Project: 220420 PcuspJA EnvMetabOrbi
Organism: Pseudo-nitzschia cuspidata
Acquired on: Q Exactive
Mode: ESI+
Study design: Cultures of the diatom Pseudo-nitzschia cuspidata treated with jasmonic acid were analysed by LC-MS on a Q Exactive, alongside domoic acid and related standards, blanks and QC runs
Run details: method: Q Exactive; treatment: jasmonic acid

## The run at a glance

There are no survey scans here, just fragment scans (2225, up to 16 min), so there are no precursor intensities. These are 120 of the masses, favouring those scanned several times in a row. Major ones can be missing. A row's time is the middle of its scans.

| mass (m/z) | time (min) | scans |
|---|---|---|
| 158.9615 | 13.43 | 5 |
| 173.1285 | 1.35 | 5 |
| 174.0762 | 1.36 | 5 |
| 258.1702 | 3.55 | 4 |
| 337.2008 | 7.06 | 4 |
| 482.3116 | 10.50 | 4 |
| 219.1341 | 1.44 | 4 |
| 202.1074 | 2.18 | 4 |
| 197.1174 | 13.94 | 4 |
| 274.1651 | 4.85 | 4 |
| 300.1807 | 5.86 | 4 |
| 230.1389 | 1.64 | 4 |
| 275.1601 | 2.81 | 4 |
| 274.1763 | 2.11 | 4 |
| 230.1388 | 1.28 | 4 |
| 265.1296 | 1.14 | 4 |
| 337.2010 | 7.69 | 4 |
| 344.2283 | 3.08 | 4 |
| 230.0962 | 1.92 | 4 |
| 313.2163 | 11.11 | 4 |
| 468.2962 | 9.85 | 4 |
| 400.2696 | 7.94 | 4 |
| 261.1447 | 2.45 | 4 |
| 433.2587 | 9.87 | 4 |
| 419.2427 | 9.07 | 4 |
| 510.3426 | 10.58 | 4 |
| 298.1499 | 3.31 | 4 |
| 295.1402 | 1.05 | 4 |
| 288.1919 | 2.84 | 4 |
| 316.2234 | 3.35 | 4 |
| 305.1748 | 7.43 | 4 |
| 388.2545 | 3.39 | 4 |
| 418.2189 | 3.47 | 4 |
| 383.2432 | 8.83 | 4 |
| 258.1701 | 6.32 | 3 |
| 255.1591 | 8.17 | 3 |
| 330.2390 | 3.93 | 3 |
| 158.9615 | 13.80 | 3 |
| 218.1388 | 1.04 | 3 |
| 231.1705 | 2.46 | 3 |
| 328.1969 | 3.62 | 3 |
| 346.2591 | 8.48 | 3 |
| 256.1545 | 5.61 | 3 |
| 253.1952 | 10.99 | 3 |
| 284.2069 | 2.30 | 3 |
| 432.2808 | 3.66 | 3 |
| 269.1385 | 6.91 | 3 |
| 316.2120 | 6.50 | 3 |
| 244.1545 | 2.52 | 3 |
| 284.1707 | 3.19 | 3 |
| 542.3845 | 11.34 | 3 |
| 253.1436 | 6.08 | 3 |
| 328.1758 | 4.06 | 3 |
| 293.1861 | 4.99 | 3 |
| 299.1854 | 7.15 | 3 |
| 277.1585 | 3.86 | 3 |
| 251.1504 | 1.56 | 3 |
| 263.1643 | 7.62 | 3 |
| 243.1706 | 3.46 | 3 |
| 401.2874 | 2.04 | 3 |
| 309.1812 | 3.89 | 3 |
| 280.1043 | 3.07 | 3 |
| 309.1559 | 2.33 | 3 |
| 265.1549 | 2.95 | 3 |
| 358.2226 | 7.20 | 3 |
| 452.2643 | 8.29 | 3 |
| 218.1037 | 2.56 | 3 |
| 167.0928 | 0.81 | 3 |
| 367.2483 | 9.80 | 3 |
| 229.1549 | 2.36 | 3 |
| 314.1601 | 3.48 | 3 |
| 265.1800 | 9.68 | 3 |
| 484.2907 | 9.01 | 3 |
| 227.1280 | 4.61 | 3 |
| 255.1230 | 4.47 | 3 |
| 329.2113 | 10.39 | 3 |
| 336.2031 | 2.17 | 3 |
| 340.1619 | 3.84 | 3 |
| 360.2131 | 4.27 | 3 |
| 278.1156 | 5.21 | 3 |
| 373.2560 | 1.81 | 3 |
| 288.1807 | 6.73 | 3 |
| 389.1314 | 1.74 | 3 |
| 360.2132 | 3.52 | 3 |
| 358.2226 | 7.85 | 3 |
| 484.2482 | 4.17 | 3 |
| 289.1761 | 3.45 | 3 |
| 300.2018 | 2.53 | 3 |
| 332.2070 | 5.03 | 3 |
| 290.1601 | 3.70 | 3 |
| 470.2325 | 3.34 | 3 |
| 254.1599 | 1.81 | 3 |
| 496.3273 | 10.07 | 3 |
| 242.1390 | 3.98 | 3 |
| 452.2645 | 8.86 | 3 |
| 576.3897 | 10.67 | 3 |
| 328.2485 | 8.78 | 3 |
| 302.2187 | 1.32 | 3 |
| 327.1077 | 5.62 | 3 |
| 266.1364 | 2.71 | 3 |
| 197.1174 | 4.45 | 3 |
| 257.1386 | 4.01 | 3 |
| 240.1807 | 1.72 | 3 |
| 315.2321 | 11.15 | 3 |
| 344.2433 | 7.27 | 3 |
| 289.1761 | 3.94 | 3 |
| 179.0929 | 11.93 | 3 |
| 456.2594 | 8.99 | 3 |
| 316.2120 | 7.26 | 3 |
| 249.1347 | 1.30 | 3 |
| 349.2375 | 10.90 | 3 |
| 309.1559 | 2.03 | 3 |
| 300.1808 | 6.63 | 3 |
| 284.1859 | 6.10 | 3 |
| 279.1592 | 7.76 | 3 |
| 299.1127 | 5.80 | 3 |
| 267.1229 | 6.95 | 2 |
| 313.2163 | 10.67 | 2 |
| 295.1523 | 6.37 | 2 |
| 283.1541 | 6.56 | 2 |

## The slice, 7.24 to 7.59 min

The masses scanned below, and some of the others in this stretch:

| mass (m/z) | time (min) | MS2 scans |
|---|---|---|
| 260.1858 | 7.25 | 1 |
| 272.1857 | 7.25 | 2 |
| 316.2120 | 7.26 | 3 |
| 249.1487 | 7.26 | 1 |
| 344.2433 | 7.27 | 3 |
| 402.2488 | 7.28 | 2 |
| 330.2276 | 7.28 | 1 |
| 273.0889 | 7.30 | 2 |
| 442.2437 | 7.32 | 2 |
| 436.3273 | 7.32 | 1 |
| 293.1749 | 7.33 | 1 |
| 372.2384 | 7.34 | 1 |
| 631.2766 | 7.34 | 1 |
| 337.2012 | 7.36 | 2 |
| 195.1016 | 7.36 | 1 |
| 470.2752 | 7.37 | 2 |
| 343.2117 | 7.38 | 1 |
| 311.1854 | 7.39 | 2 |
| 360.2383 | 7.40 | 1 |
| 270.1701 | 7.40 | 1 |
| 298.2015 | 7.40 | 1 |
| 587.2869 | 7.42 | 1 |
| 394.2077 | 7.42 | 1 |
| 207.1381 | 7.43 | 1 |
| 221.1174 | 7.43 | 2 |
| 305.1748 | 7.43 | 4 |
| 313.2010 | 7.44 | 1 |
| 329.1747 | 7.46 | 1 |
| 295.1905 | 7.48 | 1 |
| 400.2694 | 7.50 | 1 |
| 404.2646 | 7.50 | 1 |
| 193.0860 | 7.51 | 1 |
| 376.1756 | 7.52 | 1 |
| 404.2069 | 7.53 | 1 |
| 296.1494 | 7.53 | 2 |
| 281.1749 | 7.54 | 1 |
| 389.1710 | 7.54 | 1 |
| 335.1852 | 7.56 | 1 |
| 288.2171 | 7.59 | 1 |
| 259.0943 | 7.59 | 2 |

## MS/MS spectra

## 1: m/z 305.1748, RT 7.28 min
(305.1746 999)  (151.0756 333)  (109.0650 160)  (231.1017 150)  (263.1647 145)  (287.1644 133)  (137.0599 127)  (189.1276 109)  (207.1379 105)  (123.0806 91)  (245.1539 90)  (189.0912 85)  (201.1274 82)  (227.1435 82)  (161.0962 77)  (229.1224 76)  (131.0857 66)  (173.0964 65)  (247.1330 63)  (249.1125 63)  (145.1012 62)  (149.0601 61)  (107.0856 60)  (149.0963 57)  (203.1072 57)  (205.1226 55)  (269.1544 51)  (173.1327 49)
The ion is C18H25O4+.
Peaks: 305.1746 = C18H25O4+ (precursor); 287.1644 = C18H23O3+ loss of H2O; 269.1544 = C18H21O2+ loss of 2 H2O; 263.1647 = C16H23O3+ loss of C2H2O; 249.1125 = C14H17O4+ loss of C4H8; 247.1330 = C15H19O3+ loss of C3H6O; 245.1539 = C16H21O2+ loss of C2H4O2; 231.1017 = C14H15O3+ loss of C4H10O; 229.1224 = C15H17O2+ loss of C3H8O2; 227.1435 = C16H19O+ loss of C2H6O3; 207.1379 = C13H19O2+ loss of C5H6O2; 205.1226 = C13H17O2+; 203.1072 = C13H15O2+; 201.1274 = C14H17O+; 189.1276 = C13H17O+; 189.0912 = C12H13O2+; 173.1327 = C13H17+; 173.0964 = C12H13O+; 161.0962 = C11H13O+; 151.0756 = C9H11O2+; 149.0963 = C10H13O+; 149.0601 = C9H9O2+; 145.1012 = C11H13+; 137.0599 = C8H9O2+; 109.0650 = C7H9O+; 107.0856 = C8H11+

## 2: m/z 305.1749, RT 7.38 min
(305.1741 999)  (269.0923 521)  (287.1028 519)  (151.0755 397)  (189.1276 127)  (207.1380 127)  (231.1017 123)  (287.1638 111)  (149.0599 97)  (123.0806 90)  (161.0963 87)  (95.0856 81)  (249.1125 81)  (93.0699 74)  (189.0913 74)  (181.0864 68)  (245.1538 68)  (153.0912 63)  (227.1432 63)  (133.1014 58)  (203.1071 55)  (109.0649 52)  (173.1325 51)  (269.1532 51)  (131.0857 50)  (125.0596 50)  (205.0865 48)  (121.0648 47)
The ion is C18H25O4+.
Peaks: 305.1741 = C18H25O4+ (precursor); 287.1638 = C18H23O3+ loss of H2O; 269.1532 = C18H21O2+ loss of 2 H2O; 249.1125 = C14H17O4+ loss of C4H8; 245.1538 = C16H21O2+ loss of C2H4O2; 231.1017 = C14H15O3+ loss of C4H10O; 227.1432 = C16H19O+ loss of C2H6O3; 207.1380 = C13H19O2+ loss of C5H6O2; 205.0865 = C12H13O3+; 203.1071 = C13H15O2+; 189.1276 = C13H17O+; 189.0913 = C12H13O2+; 181.0864 = C10H13O3+; 173.1325 = C13H17+; 161.0963 = C11H13O+; 153.0912 = C9H13O2+; 151.0755 = C9H11O2+; 149.0599 = C9H9O2+; 125.0596 = C7H9O2+; 121.0648 = C8H9O+; 109.0649 = C7H9O+; 95.0856 = C7H11+; 93.0699 = C7H9+

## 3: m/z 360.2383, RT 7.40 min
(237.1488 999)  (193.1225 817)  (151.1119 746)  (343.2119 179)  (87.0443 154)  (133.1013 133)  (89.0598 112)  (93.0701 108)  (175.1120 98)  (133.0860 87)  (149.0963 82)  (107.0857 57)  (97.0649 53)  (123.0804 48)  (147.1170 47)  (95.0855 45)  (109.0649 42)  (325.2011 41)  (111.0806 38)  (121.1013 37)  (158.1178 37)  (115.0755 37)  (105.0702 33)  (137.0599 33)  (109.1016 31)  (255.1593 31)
Tentative composition C18H34NO6+.
Peaks: 343.2119 = C18H31O6+ loss of NH3; 325.2011 = C18H29O5+ loss of H2O + NH3; 193.1225 = C12H17O2+; 175.1120 = C12H15O+; 151.1119 = C10H15O+; 149.0963 = C10H13O+; 147.1170 = C11H15+; 109.0649 = C7H9O+; 107.0857 = C8H11+; 97.0649 = C6H9O+; 95.0855 = C7H11+; 93.0701 = C7H9+; 89.0598 = C4H9O2+; 87.0443 = C4H7O2+

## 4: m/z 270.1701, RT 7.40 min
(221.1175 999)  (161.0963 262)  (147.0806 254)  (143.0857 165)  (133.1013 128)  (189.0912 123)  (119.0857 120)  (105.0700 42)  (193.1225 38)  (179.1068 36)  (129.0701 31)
Likely formula C14H20O4 ([M+NH4]+, ion C14H24NO4+).
Peaks: 221.1175 = C13H17O3+; 189.0912 = C12H13O2+; 161.0963 = C11H13O+; 147.0806 = C10H11O+; 143.0857 = C11H11+; 119.0857 = C9H11+; 105.0700 = C8H9+

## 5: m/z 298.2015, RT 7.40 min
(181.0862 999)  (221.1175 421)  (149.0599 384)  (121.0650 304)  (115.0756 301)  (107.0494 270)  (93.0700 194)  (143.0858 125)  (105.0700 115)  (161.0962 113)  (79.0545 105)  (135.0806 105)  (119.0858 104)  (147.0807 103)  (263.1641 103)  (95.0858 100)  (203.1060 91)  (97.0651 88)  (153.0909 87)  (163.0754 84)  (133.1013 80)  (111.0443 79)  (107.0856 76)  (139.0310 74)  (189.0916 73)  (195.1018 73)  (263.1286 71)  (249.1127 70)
The ion is C16H28NO4+.
Peaks: 263.1641 = C16H23O3+ loss of H2O + NH3; 221.1175 = C13H17O3+; 203.1060 = C13H15O2+; 195.1018 = C11H15O3+; 181.0862 = C10H13O3+; 163.0754 = C10H11O2+; 161.0962 = C11H13O+; 153.0909 = C9H13O2+; 149.0599 = C9H9O2+; 147.0807 = C10H11O+; 143.0858 = C11H11+; 135.0806 = C9H11O+; 121.0650 = C8H9O+; 119.0858 = C9H11+; 115.0756 = C6H11O2+; 111.0443 = C6H7O2+; 107.0856 = C8H11+; 107.0494 = C7H7O+; 105.0700 = C8H9+; 97.0651 = C6H9O+; 95.0858 = C7H11+; 93.0700 = C7H9+; 79.0545 = C6H7+

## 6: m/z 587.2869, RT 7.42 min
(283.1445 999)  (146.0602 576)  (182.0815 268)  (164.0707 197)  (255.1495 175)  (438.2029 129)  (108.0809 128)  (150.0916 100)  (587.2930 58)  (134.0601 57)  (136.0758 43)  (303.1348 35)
Likely formula C33H38N4O6 ([M+H]+, ion C33H39N4O6+). Class: Tetrapyrroles and derivatives.
Ranked candidates for C33H38N4O6 [M+H]+: C=CC1=C(C)C(Cc2[nH]c(C3CC(=O)c4c3[nH]c(Cc3[nH]c(C=O)c(C)c3CCO)c4C)c(CCC(=O)O)c2C)NC1=O 0.12; not listed 0.88
Peaks: 587.2930 = C33H39N4O6+ (precursor); 438.2029 = C24H28N3O5+; 283.1445 = C17H19N2O2+; 255.1495 = C16H19N2O+; 182.0815 = C9H12NO3+; 164.0707 = C9H10NO2+; 150.0916 = C9H12NO+; 146.0602 = C9H8NO+; 136.0758 = C8H10NO+; 134.0601 = C8H8NO+; 108.0809 = C7H10N+

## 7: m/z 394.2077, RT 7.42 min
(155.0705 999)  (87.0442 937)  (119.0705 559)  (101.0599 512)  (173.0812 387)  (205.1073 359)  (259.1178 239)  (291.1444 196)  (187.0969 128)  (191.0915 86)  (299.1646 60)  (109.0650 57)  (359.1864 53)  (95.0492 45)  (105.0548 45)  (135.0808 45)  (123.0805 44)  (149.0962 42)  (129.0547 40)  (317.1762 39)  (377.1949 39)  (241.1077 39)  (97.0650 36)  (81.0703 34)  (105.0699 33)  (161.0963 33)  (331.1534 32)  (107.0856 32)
Likely formula C17H28O9 ([M+NH4]+, ion C17H32NO9+). Class: Carboxylic acids and derivatives.
Peaks: 291.1444 = C13H23O7+; 259.1178 = C12H19O6+; 205.1073 = C9H17O5+; 191.0915 = C8H15O5+; 187.0969 = C9H15O4+; 173.0812 = C8H13O4+; 155.0705 = C8H11O3+; 149.0962 = C10H13O+; 135.0808 = C9H11O+; 119.0705 = C5H11O3+; 109.0650 = C7H9O+; 105.0548 = C4H9O3+; 101.0599 = C5H9O2+; 95.0492 = C6H7O+; 87.0442 = C4H7O2+

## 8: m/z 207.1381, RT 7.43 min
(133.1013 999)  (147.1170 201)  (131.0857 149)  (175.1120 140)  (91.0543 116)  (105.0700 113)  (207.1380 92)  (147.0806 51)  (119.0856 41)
The ion is C13H19O2+.
Peaks: 207.1380 = C13H19O2+ (precursor); 175.1120 = C12H15O+ loss of CH4O; 147.1170 = C11H15+ loss of C2H4O2; 147.0806 = C10H11O+ loss of C3H8O; 119.0856 = C9H11+ loss of C4H8O2; 105.0700 = C8H9+; 91.0543 = C7H7+

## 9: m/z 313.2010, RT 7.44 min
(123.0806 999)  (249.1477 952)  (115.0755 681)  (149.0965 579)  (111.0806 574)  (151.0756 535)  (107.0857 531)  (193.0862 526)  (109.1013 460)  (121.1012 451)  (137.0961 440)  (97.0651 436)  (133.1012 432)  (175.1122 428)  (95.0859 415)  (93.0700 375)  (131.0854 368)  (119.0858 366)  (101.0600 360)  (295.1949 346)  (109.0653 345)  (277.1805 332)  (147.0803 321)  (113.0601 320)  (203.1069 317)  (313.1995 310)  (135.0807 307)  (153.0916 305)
Likely formula C17H28O5 ([M+H]+, ion C17H29O5+).
Ranked candidates for C17H28O5 [M+H]+: Arteether, CCOC1OC2OC3(C)CCC4C(C)CCC(C1C)C24OO3 0.45; Methynolide, CCC1OC(=O)C(C)C(O)C(C)CC(C)C(=O)C=CC1(C)O 0.19; methyl 9-(2-methoxy-3,4-dimethyl-5-oxofuran-2-yl)nonanoate, COC(=O)CCCCCCCCC1(OC)OC(=O)C(C)=C1C 0.04; CC=C(C)C=CCCCC1(OC)CC(C)C(CC(=O)O)OO1 0.04; not listed 0.28
Peaks: 313.1995 = C17H29O5+ (precursor); 277.1805 = C17H25O3+ loss of 2 H2O; 153.0916 = C9H13O2+; 151.0756 = C9H11O2+; 149.0965 = C10H13O+; 147.0803 = C10H11O+; 137.0961 = C9H13O+; 135.0807 = C9H11O+; 119.0858 = C9H11+; 115.0755 = C6H11O2+; 113.0601 = C6H9O2+; 111.0806 = C7H11O+; 109.1013 = C8H13+; 109.0653 = C7H9O+; 107.0857 = C8H11+; 101.0600 = C5H9O2+; 97.0651 = C6H9O+; 95.0859 = C7H11+; 93.0700 = C7H9+

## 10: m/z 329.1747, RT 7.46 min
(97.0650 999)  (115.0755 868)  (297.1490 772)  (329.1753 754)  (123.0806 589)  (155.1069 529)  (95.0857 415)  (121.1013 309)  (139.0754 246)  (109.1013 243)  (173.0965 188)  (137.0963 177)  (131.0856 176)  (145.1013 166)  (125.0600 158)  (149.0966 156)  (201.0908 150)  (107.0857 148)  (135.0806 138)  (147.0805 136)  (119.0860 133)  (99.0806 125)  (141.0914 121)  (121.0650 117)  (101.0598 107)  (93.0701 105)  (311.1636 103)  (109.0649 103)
The ion is C20H25O4+.
Peaks: 329.1753 = C20H25O4+ (precursor); 311.1636 = C20H23O3+ loss of H2O; 297.1490 = C19H21O3+ loss of CH4O; 201.0908 = C13H13O2+; 173.0965 = C12H13O+; 155.1069 = C9H15O2+; 149.0966 = C10H13O+; 147.0805 = C10H11O+; 145.1013 = C11H13+; 141.0914 = C8H13O2+; 139.0754 = C8H11O2+; 137.0963 = C9H13O+; 135.0806 = C9H11O+; 125.0600 = C7H9O2+; 121.0650 = C8H9O+; 119.0860 = C9H11+; 115.0755 = C6H11O2+; 109.1013 = C8H13+; 109.0649 = C7H9O+; 107.0857 = C8H11+; 101.0598 = C5H9O2+; 99.0806 = C6H11O+; 97.0650 = C6H9O+; 95.0857 = C7H11+; 93.0701 = C7H9+

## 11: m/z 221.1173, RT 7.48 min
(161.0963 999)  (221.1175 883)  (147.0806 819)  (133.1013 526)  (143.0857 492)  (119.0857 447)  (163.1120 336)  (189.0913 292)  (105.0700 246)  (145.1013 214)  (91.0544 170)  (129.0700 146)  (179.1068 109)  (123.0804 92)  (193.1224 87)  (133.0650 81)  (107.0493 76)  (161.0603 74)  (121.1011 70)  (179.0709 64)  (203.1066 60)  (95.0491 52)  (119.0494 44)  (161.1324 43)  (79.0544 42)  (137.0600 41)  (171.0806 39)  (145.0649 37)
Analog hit: Methyl jasmonate | CCC=CCC1C(=O)CCC1CC(=O)OC | [M+H]+ | delta -4.0313 | -H4. (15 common, 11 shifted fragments) Ion C13H17O3+, neutral C13H16O3. The link is tentative.
Peaks: 221.1175 = C13H17O3+ (precursor); 203.1066 = C13H15O2+ loss of H2O; 193.1224 = C12H17O2+ loss of CO; 189.0913 = C12H13O2+ loss of CH4O; 171.0806 = C12H11O+; 161.0963 = C11H13O+ loss of C2H4O2; 161.0603 = C10H9O2+ loss of C3H8O; 147.0806 = C10H11O+ loss of C3H6O2; 145.1013 = C11H13+ loss of C2H4O3; 145.0649 = C10H9O+ loss of C3H8O2; 143.0857 = C11H11+ loss of C2H6O3; 137.0600 = C8H9O2+ loss of C5H8O; 129.0700 = C10H9+ loss of C3H8O3; 119.0857 = C9H11+; 119.0494 = C8H7O+; 107.0493 = C7H7O+; 105.0700 = C8H9+; 95.0491 = C6H7O+; 91.0544 = C7H7+; 79.0544 = C6H7+

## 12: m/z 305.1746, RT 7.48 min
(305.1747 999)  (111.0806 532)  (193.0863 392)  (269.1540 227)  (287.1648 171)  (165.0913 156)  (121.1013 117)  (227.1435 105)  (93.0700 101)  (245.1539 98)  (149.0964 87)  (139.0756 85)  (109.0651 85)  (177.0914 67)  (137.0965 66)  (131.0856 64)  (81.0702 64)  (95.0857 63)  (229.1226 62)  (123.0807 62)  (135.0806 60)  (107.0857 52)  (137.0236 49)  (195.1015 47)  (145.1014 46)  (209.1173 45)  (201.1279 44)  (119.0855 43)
The ion is C18H25O4+.
Peaks: 305.1747 = C18H25O4+ (precursor); 287.1648 = C18H23O3+ loss of H2O; 269.1540 = C18H21O2+ loss of 2 H2O; 245.1539 = C16H21O2+ loss of C2H4O2; 229.1226 = C15H17O2+ loss of C3H8O2; 227.1435 = C16H19O+ loss of C2H6O3; 209.1173 = C12H17O3+ loss of C6H8O; 201.1279 = C14H17O+; 195.1015 = C11H15O3+; 193.0863 = C11H13O3+; 177.0914 = C11H13O2+; 165.0913 = C10H13O2+; 149.0964 = C10H13O+; 145.1014 = C11H13+; 139.0756 = C8H11O2+; 137.0965 = C9H13O+; 137.0236 = C7H5O3+; 135.0806 = C9H11O+; 119.0855 = C9H11+; 111.0806 = C7H11O+; 109.0651 = C7H9O+; 107.0857 = C8H11+; 95.0857 = C7H11+; 93.0700 = C7H9+; 81.0702 = C6H9+

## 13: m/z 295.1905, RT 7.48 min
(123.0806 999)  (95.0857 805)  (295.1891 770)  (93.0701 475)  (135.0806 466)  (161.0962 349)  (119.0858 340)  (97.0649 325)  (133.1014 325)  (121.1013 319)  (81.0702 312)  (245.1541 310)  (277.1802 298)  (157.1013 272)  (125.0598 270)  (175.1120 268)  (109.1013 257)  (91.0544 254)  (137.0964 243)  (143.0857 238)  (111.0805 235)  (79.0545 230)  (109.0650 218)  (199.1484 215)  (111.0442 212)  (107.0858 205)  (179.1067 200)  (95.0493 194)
Elutes with scan 9, and together they fit one molecule, C17H28O5, as [M+H]+ there and [M+H-H2O]+ here. That would make the ion C17H27O4+.
Peaks: 295.1891 = C17H27O4+ (precursor); 277.1802 = C17H25O3+ loss of H2O; 245.1541 = C16H21O2+; 199.1484 = C15H19+; 179.1067 = C11H15O2+; 175.1120 = C12H15O+; 161.0962 = C11H13O+; 157.1013 = C12H13+; 143.0857 = C11H11+; 137.0964 = C9H13O+; 135.0806 = C9H11O+; 125.0598 = C7H9O2+; 119.0858 = C9H11+; 111.0805 = C7H11O+; 111.0442 = C6H7O2+; 109.1013 = C8H13+; 109.0650 = C7H9O+; 107.0858 = C8H11+; 97.0649 = C6H9O+; 95.0857 = C7H11+; 95.0493 = C6H7O+; 93.0701 = C7H9+; 91.0544 = C7H7+; 81.0702 = C6H9+; 79.0545 = C6H7+

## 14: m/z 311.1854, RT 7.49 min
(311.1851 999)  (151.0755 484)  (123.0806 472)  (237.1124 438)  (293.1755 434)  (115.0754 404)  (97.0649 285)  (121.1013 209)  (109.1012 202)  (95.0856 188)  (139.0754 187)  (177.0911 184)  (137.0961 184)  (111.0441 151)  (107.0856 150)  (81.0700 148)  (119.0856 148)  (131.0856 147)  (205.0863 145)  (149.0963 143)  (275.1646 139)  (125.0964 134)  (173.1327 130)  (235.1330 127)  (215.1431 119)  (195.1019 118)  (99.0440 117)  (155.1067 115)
The ion is C17H27O5+.
Peaks: 311.1851 = C17H27O5+ (precursor); 293.1755 = C17H25O4+ loss of H2O; 275.1646 = C17H23O3+ loss of 2 H2O; 237.1124 = C13H17O4+ loss of C4H10O; 235.1330 = C14H19O3+ loss of C3H8O2; 215.1431 = C15H19O+; 195.1019 = C11H15O3+; 177.0911 = C11H13O2+; 173.1327 = C13H17+; 155.1067 = C9H15O2+; 151.0755 = C9H11O2+; 149.0963 = C10H13O+; 139.0754 = C8H11O2+; 137.0961 = C9H13O+; 125.0964 = C8H13O+; 119.0856 = C9H11+; 115.0754 = C6H11O2+; 111.0441 = C6H7O2+; 109.1012 = C8H13+; 107.0856 = C8H11+; 99.0440 = C5H7O2+; 97.0649 = C6H9O+; 95.0856 = C7H11+; 81.0700 = C6H9+

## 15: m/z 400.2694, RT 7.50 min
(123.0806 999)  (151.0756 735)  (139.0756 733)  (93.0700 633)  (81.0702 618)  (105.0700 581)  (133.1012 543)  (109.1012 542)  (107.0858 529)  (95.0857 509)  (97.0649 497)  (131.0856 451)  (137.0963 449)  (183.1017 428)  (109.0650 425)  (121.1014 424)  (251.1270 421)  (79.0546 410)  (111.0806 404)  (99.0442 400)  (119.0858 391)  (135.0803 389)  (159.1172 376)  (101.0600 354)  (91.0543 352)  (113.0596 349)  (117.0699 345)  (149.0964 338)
Likely formula C21H34O6 ([M+NH4]+, ion C21H38NO6+).
Peaks: 183.1017 = C10H15O3+; 159.1172 = C12H15+; 151.0756 = C9H11O2+; 149.0964 = C10H13O+; 139.0756 = C8H11O2+; 137.0963 = C9H13O+; 135.0803 = C9H11O+; 119.0858 = C9H11+; 117.0699 = C9H9+; 113.0596 = C6H9O2+; 111.0806 = C7H11O+; 109.1012 = C8H13+; 109.0650 = C7H9O+; 107.0858 = C8H11+; 105.0700 = C8H9+; 101.0600 = C5H9O2+; 99.0442 = C5H7O2+; 97.0649 = C6H9O+; 95.0857 = C7H11+; 93.0700 = C7H9+; 91.0543 = C7H7+; 81.0702 = C6H9+; 79.0546 = C6H7+

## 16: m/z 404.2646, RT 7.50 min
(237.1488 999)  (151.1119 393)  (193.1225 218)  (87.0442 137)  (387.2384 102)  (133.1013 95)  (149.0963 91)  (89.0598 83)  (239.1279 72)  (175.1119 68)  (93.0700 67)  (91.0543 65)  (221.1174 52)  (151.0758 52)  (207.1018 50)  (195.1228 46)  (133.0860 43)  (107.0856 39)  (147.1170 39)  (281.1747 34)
Likely formula C20H34O7 ([M+NH4]+, ion C20H38NO7+). Some main peaks are unassigned, so the spectrum may be mixed.

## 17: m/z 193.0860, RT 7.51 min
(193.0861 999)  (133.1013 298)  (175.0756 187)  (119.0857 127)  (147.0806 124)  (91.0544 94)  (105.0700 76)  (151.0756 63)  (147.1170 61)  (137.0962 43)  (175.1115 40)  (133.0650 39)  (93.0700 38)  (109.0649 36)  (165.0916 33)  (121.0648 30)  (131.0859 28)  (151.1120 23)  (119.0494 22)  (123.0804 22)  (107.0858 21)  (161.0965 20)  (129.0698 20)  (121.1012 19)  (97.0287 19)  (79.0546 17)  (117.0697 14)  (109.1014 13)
The ion is C11H13O3+.
Peaks: 193.0861 = C11H13O3+ (precursor); 175.0756 = C11H11O2+ loss of H2O; 165.0916 = C10H13O2+ loss of CO; 151.0756 = C9H11O2+ loss of C2H2O; 147.0806 = C10H11O+ loss of CH2O2; 137.0962 = C9H13O+ loss of C2O2; 133.0650 = C9H9O+ loss of C2H4O2; 129.0698 = C10H9+ loss of CH2O2 + H2O; 121.0648 = C8H9O+ loss of C3H4O2; 119.0857 = C9H11+ loss of C2H2O3; 119.0494 = C8H7O+ loss of C3H6O2; 117.0697 = C9H9+ loss of C2H4O3; 109.1014 = C8H13+ loss of C3O3; 109.0649 = C7H9O+ loss of C4H4O2; 107.0858 = C8H11+ loss of C3H2O3; 105.0700 = C8H9+ loss of C3H4O3; 97.0287 = C5H5O2+ loss of C6H8O; 93.0700 = C7H9+; 91.0544 = C7H7+; 79.0546 = C6H7+

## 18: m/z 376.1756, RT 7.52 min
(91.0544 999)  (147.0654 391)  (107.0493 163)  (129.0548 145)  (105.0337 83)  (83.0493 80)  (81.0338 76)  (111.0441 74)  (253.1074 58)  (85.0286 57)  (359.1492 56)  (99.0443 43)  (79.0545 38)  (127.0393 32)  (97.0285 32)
Likely formula C20H22O6 ([M+NH4]+, ion C20H26NO6+).
Ranked candidates for C20H22O6 [M+NH4]+: OCC(O)C1OC(c2ccccc2)OC2COC(c3ccccc3)OC21 0.15; OCC1OC(c2ccccc2)OC2C(CO)OC(c3ccccc3)OC12 0.09; OCC1OC(c2ccccc2)OCC(O)C2OC(c3ccccc3)OC12 0.06; OC1COC(c2ccccc2)OCC2OC(c3ccccc3)OC2C1O 0.05; OC1COC(c2ccccc2)OC(C2COC(c3ccccc3)O2)C1O 0.05; not listed 0.60
Peaks: 359.1492 = C20H23O6+ loss of NH3; 253.1074 = C13H17O5+; 147.0654 = C6H11O4+; 129.0548 = C6H9O3+; 111.0441 = C6H7O2+; 107.0493 = C7H7O+; 105.0337 = C7H5O+; 99.0443 = C5H7O2+; 91.0544 = C7H7+; 85.0286 = C4H5O2+; 83.0493 = C5H7O+; 81.0338 = C5H5O+

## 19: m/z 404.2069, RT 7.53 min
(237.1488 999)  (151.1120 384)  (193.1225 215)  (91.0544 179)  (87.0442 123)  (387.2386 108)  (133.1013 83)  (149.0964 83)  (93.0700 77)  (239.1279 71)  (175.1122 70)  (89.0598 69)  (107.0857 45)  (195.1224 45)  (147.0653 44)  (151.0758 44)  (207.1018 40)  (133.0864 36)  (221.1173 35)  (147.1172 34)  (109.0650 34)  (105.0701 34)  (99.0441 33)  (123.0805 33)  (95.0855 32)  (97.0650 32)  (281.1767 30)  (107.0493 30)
Likely formula C22H26O6 ([M+NH4]+, ion C22H30NO6+). This scan alone may not settle the call.
Peaks: 239.1279 = C13H19O4+; 237.1488 = C14H21O3+; 195.1224 = C8H19O5+; 193.1225 = C12H17O2+; 175.1122 = C12H15O+; 151.1120 = C10H15O+; 151.0758 = C9H11O2+; 149.0964 = C10H13O+; 147.0653 = C6H11O4+; 107.0857 = C8H11+; 93.0700 = C7H9+; 91.0544 = C7H7+; 87.0442 = C4H7O2+

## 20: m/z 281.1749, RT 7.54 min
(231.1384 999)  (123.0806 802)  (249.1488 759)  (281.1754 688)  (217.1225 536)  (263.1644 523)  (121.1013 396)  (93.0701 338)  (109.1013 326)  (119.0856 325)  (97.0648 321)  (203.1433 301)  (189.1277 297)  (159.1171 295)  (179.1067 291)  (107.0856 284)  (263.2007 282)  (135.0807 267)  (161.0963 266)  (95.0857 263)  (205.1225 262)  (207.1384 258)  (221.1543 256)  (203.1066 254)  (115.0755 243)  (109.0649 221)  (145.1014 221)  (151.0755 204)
The ion is C16H25O4+.
Peaks: 281.1754 = C16H25O4+ (precursor); 263.1644 = C16H23O3+ loss of H2O; 249.1488 = C15H21O3+ loss of CH4O; 231.1384 = C15H19O2+; 221.1543 = C14H21O2+ loss of C2H4O2; 217.1225 = C14H17O2+; 207.1384 = C13H19O2+ loss of C3H6O2; 205.1225 = C13H17O2+ loss of C3H8O2; 203.1433 = C14H19O+ loss of C2H6O3; 203.1066 = C13H15O2+; 189.1277 = C13H17O+ loss of C3H8O3; 179.1067 = C11H15O2+; 161.0963 = C11H13O+; 159.1171 = C12H15+; 151.0755 = C9H11O2+; 145.1014 = C11H13+; 135.0807 = C9H11O+; 119.0856 = C9H11+; 115.0755 = C6H11O2+; 109.1013 = C8H13+; 109.0649 = C7H9O+; 107.0856 = C8H11+; 97.0648 = C6H9O+; 95.0857 = C7H11+; 93.0701 = C7H9+

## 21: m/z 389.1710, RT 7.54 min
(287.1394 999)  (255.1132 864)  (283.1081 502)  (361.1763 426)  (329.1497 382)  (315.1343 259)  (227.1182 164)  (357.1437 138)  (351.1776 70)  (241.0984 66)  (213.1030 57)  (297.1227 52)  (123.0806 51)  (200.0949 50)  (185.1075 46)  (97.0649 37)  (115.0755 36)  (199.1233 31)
Likely formula C20H24N2O6 ([M+H]+, ion C20H25N2O6+).
Peaks: 361.1763 = C19H25N2O5+ loss of CO; 329.1497 = C18H21N2O4+ loss of C2H4O2; 315.1343 = C17H19N2O4+ loss of C3H6O2; 287.1394 = C16H19N2O3+; 283.1081 = C16H15N2O3+; 255.1132 = C15H15N2O2+; 241.0984 = C14H13N2O2+; 227.1182 = C14H15N2O+; 213.1030 = C13H13N2O+; 185.1075 = C12H13N2+

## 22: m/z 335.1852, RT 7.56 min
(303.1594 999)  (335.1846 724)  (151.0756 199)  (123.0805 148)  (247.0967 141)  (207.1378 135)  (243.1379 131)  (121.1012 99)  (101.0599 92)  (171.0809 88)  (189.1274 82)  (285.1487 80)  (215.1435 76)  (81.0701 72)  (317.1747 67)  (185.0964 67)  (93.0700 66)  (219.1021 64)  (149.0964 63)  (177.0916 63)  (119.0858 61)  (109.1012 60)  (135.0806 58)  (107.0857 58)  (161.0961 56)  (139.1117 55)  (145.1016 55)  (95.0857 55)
The ion is C19H27O5+.
Peaks: 335.1846 = C19H27O5+ (precursor); 317.1747 = C19H25O4+ loss of H2O; 303.1594 = C18H23O4+ loss of CH4O; 285.1487 = C18H21O3+; 247.0967 = C14H15O4+ loss of C5H12O; 243.1379 = C16H19O2+ loss of C3H8O3; 219.1021 = C13H15O3+; 215.1435 = C15H19O+; 207.1378 = C13H19O2+; 189.1274 = C13H17O+; 185.0964 = C13H13O+; 177.0916 = C11H13O2+; 171.0809 = C12H11O+; 161.0961 = C11H13O+; 151.0756 = C9H11O2+; 149.0964 = C10H13O+; 145.1016 = C11H13+; 139.1117 = C9H15O+; 135.0806 = C9H11O+; 119.0858 = C9H11+; 109.1012 = C8H13+; 107.0857 = C8H11+; 101.0599 = C5H9O2+; 95.0857 = C7H11+; 93.0700 = C7H9+; 81.0701 = C6H9+

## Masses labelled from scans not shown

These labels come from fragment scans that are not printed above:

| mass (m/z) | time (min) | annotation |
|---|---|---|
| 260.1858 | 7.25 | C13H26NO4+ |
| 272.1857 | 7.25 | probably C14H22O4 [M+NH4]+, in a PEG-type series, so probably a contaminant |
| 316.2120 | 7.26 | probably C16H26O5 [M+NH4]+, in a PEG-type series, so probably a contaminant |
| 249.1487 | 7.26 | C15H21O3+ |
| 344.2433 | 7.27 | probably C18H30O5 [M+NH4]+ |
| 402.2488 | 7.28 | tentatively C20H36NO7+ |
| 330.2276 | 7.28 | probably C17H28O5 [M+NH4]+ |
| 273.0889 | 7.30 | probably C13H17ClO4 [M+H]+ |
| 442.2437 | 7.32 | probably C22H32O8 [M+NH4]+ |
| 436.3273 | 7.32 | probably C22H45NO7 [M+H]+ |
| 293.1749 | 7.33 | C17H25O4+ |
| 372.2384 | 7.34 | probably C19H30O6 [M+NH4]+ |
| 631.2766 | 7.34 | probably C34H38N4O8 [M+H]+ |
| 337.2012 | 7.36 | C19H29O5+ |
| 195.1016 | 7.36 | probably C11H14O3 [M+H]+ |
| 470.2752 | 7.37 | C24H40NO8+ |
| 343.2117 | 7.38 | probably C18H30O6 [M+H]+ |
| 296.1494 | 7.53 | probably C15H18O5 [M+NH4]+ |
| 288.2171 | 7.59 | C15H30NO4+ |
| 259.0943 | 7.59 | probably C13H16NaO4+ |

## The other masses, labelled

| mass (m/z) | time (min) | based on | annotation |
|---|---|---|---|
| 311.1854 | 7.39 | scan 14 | C17H27O5+ |
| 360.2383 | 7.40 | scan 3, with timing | probably [M+NH4]+ of the molecule that gives 343.2117 (C18H30O6) |
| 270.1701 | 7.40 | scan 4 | probably C14H20O4 [M+NH4]+ |
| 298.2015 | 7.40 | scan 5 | C16H28NO4+ |
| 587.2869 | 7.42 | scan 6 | probably C33H38N4O6 [M+H]+ |
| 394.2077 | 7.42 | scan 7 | probably C17H28O9 [M+NH4]+ |
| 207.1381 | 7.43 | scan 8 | C13H19O2+, in a PEG-type series, so probably a contaminant |
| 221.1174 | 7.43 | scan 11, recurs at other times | probably C13H16O3 [M+H]+ (perhaps background, or a peak's tail) |
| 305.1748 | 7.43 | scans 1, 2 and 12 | C18H25O4+ |
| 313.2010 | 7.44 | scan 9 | probably C17H28O5 [M+H]+ |
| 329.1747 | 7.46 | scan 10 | C20H25O4+ |
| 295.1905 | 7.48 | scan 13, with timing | probably [M+H-H2O]+ of the molecule that gives 313.2010 (C17H28O5) |
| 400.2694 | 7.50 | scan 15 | probably C21H34O6 [M+NH4]+ |
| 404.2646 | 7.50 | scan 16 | probably C20H34O7 [M+NH4]+ (the spectrum may be mixed), in a PEG-type series, so probably a contaminant |
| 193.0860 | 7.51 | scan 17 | C11H13O3+ |
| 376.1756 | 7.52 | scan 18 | probably C20H22O6 [M+NH4]+ |
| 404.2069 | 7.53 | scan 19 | probably C22H26O6 [M+NH4]+ |
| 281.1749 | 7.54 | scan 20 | C16H25O4+ |
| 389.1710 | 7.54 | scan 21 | probably C20H24N2O6 [M+H]+ |
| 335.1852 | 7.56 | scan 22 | C19H27O5+ |

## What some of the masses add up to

- At 7.38 min, 2 masses probably come from one molecule, C18H30O6: 343.2117 [M+H]+ and 360.2383 [M+NH4]+.
- At 7.44 min, 2 masses probably come from one molecule, C17H28O5: 313.2010 [M+H]+ and 295.1905 [M+H-H2O]+.